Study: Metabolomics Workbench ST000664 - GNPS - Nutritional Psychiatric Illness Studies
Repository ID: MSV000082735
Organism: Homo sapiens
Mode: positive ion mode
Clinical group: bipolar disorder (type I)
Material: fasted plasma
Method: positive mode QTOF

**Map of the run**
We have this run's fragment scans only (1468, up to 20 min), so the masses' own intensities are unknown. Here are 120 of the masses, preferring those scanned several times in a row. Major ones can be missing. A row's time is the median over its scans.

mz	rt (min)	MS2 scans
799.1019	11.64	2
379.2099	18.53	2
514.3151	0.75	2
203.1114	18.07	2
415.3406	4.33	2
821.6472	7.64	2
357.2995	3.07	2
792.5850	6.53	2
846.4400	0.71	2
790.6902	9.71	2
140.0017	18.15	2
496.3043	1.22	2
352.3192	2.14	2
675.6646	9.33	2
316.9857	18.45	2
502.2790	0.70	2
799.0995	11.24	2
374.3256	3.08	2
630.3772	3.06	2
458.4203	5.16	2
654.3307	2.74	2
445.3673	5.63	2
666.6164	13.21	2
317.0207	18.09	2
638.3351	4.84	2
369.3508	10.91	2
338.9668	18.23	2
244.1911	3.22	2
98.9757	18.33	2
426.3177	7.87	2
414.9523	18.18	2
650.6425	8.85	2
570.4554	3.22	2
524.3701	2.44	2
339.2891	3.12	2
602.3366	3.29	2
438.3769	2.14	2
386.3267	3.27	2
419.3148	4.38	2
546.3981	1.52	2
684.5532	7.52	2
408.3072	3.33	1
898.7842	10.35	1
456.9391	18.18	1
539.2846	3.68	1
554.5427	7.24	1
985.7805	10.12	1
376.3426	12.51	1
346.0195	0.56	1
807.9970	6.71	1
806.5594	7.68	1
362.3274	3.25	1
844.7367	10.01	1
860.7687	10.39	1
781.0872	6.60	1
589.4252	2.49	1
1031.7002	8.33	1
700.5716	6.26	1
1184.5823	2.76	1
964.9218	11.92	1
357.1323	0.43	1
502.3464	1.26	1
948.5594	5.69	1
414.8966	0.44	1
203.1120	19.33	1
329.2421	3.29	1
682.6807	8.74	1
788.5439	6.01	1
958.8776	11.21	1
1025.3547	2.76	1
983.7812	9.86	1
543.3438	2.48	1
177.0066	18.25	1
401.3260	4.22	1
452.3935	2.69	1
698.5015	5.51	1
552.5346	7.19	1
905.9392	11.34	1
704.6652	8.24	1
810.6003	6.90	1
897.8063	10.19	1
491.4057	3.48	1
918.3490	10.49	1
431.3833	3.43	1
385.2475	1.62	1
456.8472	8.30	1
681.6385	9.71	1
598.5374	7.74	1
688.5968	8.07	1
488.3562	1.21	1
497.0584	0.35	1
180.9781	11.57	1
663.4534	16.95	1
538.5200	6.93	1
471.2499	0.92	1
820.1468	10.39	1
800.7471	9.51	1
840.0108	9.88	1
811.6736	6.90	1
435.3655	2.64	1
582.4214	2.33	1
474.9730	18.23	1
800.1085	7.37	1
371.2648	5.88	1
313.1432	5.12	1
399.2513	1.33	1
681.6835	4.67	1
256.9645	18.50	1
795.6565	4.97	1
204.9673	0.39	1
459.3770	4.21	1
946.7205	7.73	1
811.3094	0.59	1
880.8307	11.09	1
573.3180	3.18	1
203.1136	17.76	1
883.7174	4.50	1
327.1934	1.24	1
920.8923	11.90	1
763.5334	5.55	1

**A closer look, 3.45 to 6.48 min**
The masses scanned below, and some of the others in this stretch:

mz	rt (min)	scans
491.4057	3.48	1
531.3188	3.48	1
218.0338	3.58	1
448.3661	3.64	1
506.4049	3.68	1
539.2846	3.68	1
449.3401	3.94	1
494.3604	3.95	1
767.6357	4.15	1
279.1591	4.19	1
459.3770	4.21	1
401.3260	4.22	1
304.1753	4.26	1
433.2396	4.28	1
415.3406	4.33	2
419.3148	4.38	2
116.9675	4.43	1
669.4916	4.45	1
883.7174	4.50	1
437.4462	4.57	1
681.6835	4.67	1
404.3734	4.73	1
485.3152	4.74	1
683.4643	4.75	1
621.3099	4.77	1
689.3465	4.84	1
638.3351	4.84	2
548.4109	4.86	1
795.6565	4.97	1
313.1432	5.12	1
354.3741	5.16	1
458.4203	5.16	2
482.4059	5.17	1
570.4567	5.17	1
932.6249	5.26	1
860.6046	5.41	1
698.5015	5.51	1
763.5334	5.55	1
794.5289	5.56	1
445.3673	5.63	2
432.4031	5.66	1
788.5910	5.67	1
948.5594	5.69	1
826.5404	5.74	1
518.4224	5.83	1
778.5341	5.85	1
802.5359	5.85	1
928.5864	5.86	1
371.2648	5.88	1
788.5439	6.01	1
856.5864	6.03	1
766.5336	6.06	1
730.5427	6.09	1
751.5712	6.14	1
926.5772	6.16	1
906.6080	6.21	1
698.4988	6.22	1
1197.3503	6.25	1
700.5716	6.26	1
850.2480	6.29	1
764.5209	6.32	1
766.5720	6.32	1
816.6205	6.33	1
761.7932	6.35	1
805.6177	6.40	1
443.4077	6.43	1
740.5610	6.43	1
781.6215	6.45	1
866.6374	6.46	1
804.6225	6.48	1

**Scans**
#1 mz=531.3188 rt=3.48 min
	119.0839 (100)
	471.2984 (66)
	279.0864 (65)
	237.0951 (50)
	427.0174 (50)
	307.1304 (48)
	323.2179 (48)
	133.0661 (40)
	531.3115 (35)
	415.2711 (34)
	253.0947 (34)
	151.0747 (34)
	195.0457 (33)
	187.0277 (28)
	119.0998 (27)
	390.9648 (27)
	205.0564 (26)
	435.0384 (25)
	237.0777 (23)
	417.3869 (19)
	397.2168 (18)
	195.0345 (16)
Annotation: Mass differences fit C2H4O2 to 471.2984. No formula scored well. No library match.

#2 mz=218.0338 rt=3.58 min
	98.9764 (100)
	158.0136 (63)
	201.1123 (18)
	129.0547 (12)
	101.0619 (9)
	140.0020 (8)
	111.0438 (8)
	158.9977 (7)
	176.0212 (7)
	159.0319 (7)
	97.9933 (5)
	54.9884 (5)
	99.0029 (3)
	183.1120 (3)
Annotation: Probably not a sample metabolite as such: calcium adduct ion, CaC6H12NO5+.

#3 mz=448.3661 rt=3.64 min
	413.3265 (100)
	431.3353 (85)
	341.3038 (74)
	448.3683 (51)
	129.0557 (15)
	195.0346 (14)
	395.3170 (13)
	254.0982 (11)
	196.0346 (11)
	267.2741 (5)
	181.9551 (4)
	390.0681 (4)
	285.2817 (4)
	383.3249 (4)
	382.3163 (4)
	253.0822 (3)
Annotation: Best ion formula, uncertain: C24H50NO6+.
Assigned peaks: 129.0557 = C6H9O3+ | 285.2817 = C18H37O2+ | 341.3038 = C21H41O3+ | 395.3170 = C24H43O4+ | 413.3265 = C24H45O5+ | 431.3353 = C24H47O6+ | 448.3683 = C24H50NO6+ (precursor)

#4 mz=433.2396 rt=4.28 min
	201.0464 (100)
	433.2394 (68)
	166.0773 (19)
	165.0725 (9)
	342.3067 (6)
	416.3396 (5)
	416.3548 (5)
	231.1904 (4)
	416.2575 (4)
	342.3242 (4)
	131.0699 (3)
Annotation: [M+H]+ of C28H33ClN2; best candidate, uncertain: Buclizine, CC(C)(C)c1ccc(CN2CCN(C(c3ccccc3)c3ccc(Cl)cc3)CC2)cc1. Class: Benzene and substituted derivatives.
Structure candidates for C28H33ClN2 [M+H]+, most likely first: Buclizine, CC(C)(C)c1ccc(CN2CCN(C(c3ccccc3)c3ccc(Cl)cc3)CC2)cc1 (50%) | CCCCc1ccc(CN2CCN(C(c3ccccc3)c3ccc(Cl)cc3)CC2)cc1 (3%) | none of these (47%)
Assigned peaks: 166.0773 = C13H10+• | 433.2394 = C28H34ClN2+ (precursor)

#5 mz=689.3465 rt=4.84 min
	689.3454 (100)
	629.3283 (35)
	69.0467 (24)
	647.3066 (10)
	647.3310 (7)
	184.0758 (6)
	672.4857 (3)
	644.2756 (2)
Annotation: Mass differences fit C3H6 to 647.3066, C2H4O2 to 629.3283. No formula scored well. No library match.

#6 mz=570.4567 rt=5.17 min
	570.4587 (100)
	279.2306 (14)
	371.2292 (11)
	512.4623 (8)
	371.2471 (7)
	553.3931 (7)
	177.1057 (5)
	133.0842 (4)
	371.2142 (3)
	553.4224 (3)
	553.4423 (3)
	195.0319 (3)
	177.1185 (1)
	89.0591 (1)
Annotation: Best ion formula, uncertain: C29H64NO9+. A better scan would help confirm this.

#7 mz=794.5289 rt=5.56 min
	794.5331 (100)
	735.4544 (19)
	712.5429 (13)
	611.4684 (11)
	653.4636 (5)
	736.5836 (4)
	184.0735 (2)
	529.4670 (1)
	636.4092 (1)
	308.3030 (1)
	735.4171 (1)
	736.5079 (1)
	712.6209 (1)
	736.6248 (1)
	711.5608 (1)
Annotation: C42H78NNaO9P+; most likely C42H78NO9P as [M+Na]+. No structure assigned. Class: Glycerophospholipids.
Assigned peaks: 529.4670 = C35H61O3+ | 735.4544 = C39H69NaO9P+ | 794.5331 = C42H78NNaO9P+ (precursor)

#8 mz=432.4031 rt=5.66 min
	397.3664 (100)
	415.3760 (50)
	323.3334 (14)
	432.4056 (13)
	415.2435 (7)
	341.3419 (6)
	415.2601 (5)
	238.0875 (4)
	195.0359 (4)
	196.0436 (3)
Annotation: Ion formula C25H54NO4+; adduct and structure open. Another ion of the same compound would help confirm this.
Assigned peaks: 323.3334 = C22H43O+ | 341.3419 = C22H45O2+ | 397.3664 = C25H49O3+ | 432.4056 = C25H54NO4+ (precursor)

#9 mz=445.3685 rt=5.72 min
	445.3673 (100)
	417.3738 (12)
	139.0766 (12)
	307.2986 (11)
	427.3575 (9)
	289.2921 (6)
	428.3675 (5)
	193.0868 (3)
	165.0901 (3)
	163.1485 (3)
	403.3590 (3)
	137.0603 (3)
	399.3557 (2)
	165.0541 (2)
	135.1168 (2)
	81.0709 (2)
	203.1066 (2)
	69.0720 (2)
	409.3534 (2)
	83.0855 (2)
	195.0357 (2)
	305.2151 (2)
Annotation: Ion formula C29H49O3+; adduct and structure open.
Structure candidates for C29H48O3 [M+H]+, most likely first: CC(=CCC1=C(C)C(=O)C2(C)OC2(C)C1=O)CCCC(C)CCCC(C)CCCC(C)C (6%) | Cc1c(C)c2c(c(C=O)c1O)CCC(C)(CCCC(C)CCCC(C)CCCC(C)C)O2 (4%) | none of these (90%)
Assigned peaks: 81.0709 = C6H9+ | 83.0855 = C6H11+ | 135.1168 = C10H15+ | 137.0603 = C8H9O2+ | 139.0766 = C8H11O2+ | 163.1485 = C12H19+ | 165.0541 = C9H9O3+ | 193.0868 = C11H13O3+ | 203.1066 = C13H15O2+ | 307.2986 = C21H39O+ | 403.3590 = C27H47O2+ | 417.3738 = C28H49O2+ | 427.3575 = C29H47O2+ | 428.3675 = C29H48O2+• | 445.3673 = C29H49O3+ (precursor)

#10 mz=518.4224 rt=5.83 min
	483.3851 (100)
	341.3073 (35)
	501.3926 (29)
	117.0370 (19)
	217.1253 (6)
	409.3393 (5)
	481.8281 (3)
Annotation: Candidate ion formulas, none certain: C29H60NO4S+, score 0.53; C32H56NO4+, score 0.36. Assuming C29H60NO4S+: fragments: 483.3851 C29H55O3S+, 341.3073 C21H41O3+, 217.1253 C11H21O2S+, 117.0370 C5H9OS+. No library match.

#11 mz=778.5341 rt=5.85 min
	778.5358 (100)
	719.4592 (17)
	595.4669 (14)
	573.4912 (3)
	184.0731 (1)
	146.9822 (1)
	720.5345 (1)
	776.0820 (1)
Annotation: Best ion formula, uncertain: C42H78NNaO8P+.
Assigned peaks: 146.9822 = C2H5NaO4P+ | 778.5358 = C42H78NNaO8P+ (precursor)

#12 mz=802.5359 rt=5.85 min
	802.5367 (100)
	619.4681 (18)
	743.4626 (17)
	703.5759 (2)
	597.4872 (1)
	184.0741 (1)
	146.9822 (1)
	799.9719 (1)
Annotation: Likely the lipid PC 36:5 (C44H78NO8P, [M+Na]+).
Assigned peaks: 146.9822 = C2H5NaO4P+ | 743.4626 = C41H69NaO8P+ | 802.5367 = C44H78NNaO8P+ (precursor)

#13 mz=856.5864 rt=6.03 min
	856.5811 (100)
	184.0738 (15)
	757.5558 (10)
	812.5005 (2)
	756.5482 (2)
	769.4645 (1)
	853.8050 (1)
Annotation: phosphatidylcholine; PC 42:9; C50H82NO8P; [M+H]+. Only the total of carbons and double bonds is known.
Assigned peaks: 184.0738 = C5H15NO4P+ | 757.5558 = C46H78O6P+ | 856.5811 = C50H83NO8P+ (precursor)

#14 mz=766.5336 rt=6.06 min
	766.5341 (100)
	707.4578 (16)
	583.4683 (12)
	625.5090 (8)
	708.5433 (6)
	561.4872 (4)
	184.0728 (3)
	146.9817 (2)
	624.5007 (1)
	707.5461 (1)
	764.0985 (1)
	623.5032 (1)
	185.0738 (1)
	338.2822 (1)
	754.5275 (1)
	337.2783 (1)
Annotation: Ion formula C41H78NNaO8P+; adduct and structure open. Class: Glycerophospholipids.
Assigned peaks: 146.9817 = C2H5NaO4P+ | 766.5341 = C41H78NNaO8P+ (precursor)

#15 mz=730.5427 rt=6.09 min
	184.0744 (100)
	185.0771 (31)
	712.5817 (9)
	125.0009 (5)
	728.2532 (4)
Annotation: Best ion formula, uncertain: C40H77NO8P+. Class: Glycerophospholipids.
Assigned peaks: 125.0009 = C2H6O4P+ | 184.0744 = C5H15NO4P+

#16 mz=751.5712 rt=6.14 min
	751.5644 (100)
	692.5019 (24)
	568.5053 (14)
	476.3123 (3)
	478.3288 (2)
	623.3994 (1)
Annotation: Mass differences fit C3H9N to 692.5019. Candidate ion formulas, none certain: C43H80N2O6P+, score 0.08. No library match.

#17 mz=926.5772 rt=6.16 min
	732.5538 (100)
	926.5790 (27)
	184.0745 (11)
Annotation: Best ion formula, uncertain: C47H86NNaO13P+. Another ion of the same compound would help confirm this.

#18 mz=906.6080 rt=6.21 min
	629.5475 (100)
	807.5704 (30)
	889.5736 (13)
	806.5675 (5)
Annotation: Ion formula C47H89NO13P+; adduct and structure open.

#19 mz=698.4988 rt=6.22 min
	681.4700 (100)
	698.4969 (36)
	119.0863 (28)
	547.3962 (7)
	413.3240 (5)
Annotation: Best ion formula, uncertain: C42H68NO7+.
Structure candidates for C42H64O7 [M+NH4]+, most likely first: CCCCCCCCCCCCCCCCCC(=O)OCC(O)C1OC(c2ccc(C)c(C)c2)OC2COC(c3ccc(C)c(C)c3)OC21 (14%) | none of these (86%)
Assigned peaks: 119.0863 = C9H11+ | 681.4700 = C42H65O7+ | 698.4969 = C42H68NO7+ (precursor)

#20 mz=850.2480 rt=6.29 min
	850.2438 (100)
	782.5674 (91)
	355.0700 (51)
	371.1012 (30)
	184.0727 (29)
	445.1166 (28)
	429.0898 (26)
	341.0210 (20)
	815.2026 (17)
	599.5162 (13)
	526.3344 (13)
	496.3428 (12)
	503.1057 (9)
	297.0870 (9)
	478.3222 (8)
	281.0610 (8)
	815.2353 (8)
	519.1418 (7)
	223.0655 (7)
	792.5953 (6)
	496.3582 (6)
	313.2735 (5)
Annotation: Likely siloxane background ion. A better scan would help confirm this.

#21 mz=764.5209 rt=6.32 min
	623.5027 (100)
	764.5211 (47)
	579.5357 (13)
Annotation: Ion formula C43H75NO8P+; adduct and structure open.

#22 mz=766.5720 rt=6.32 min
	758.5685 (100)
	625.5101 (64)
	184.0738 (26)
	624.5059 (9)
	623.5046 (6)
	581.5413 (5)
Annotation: Ion formula C44H81NO7P+; adduct and structure open.

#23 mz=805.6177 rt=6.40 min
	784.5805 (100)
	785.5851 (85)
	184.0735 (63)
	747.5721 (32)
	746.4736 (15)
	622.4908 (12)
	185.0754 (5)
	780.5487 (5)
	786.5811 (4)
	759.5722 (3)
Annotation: Ion formula C45H87N2NaO6P+; adduct and structure open. Another ion of the same compound would help confirm this.

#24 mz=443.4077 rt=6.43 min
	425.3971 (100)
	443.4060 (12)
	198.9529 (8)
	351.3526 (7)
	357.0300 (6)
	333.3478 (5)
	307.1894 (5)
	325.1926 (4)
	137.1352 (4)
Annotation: Best ion formula, uncertain: C27H55O4+. Another ion of the same compound would help confirm this.

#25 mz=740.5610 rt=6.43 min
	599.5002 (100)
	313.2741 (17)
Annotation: Candidate ion formulas, none certain: C40H79NNaO9+, score 0.22. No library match.

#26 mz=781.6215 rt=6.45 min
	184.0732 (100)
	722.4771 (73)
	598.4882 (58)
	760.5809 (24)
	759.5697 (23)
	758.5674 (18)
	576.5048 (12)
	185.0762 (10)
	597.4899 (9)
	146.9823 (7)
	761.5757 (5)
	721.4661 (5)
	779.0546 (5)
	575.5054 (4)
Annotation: A weak lead: SM 40:4;O2, C45H85N2O6P, [M+H]+.
Assigned peaks: 184.0732 = C5H15NO4P+

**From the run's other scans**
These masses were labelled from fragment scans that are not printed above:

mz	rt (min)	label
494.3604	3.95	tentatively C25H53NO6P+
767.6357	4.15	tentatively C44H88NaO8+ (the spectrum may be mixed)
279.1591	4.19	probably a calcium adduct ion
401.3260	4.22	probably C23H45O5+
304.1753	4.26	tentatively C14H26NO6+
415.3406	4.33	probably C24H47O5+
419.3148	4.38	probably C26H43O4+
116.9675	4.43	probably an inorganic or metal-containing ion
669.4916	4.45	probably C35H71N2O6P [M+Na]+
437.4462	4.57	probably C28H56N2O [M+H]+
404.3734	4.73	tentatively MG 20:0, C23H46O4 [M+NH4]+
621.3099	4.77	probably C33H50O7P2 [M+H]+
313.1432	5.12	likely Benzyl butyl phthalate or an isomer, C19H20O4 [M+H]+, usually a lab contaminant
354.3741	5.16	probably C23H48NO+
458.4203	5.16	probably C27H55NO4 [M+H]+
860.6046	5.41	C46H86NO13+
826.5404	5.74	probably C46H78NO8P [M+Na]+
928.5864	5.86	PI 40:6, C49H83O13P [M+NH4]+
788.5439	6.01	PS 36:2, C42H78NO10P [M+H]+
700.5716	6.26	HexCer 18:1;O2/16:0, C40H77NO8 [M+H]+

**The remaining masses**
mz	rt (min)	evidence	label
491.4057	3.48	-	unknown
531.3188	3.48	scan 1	unknown
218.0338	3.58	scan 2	probably a calcium adduct ion
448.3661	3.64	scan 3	tentatively C24H50NO6+
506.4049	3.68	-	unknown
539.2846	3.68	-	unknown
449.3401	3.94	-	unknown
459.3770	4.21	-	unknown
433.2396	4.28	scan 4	tentatively Buclizine, C28H33ClN2 [M+H]+
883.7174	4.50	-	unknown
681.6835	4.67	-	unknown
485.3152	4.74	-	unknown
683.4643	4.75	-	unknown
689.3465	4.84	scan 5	unknown
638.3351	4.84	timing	probably [M+NH4]+ of the molecule that gives 621.3099 (C33H50O7P2)
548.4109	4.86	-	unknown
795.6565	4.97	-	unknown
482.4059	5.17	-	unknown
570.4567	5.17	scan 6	tentatively C29H64NO9+
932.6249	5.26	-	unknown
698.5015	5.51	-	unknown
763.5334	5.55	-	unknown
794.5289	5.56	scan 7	probably C42H78NO9P [M+Na]+
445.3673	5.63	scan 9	C29H49O3+
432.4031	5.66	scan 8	probably C25H54NO4+
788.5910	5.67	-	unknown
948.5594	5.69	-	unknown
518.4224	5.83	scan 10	unknown
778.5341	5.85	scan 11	tentatively C42H78NNaO8P+
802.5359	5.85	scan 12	likely PC 36:5, C44H78NO8P [M+Na]+
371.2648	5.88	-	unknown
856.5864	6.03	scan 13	PC 42:9, C50H82NO8P [M+H]+
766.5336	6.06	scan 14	C41H78NNaO8P+
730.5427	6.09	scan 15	tentatively C40H77NO8P+
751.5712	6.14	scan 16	unknown
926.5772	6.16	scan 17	tentatively C47H86NNaO13P+
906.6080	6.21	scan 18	C47H89NO13P+
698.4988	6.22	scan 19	tentatively C42H68NO7+
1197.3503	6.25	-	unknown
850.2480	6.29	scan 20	probably a siloxane background ion
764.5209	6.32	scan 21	probably C43H75NO8P+
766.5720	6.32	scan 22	probably C44H81NO7P+
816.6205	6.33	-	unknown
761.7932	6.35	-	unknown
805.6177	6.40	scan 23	probably C45H87N2NaO6P+
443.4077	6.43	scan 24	tentatively C27H55O4+
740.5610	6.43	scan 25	unknown
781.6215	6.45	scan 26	tentatively SM 40:4;O2, C45H85N2O6P [M+H]+
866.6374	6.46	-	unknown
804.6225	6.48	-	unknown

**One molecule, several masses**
- At 4.77 min, 2 masses probably come from one molecule, C33H50O7P2: 621.3099 [M+H]+ and 638.3351 [M+NH4]+.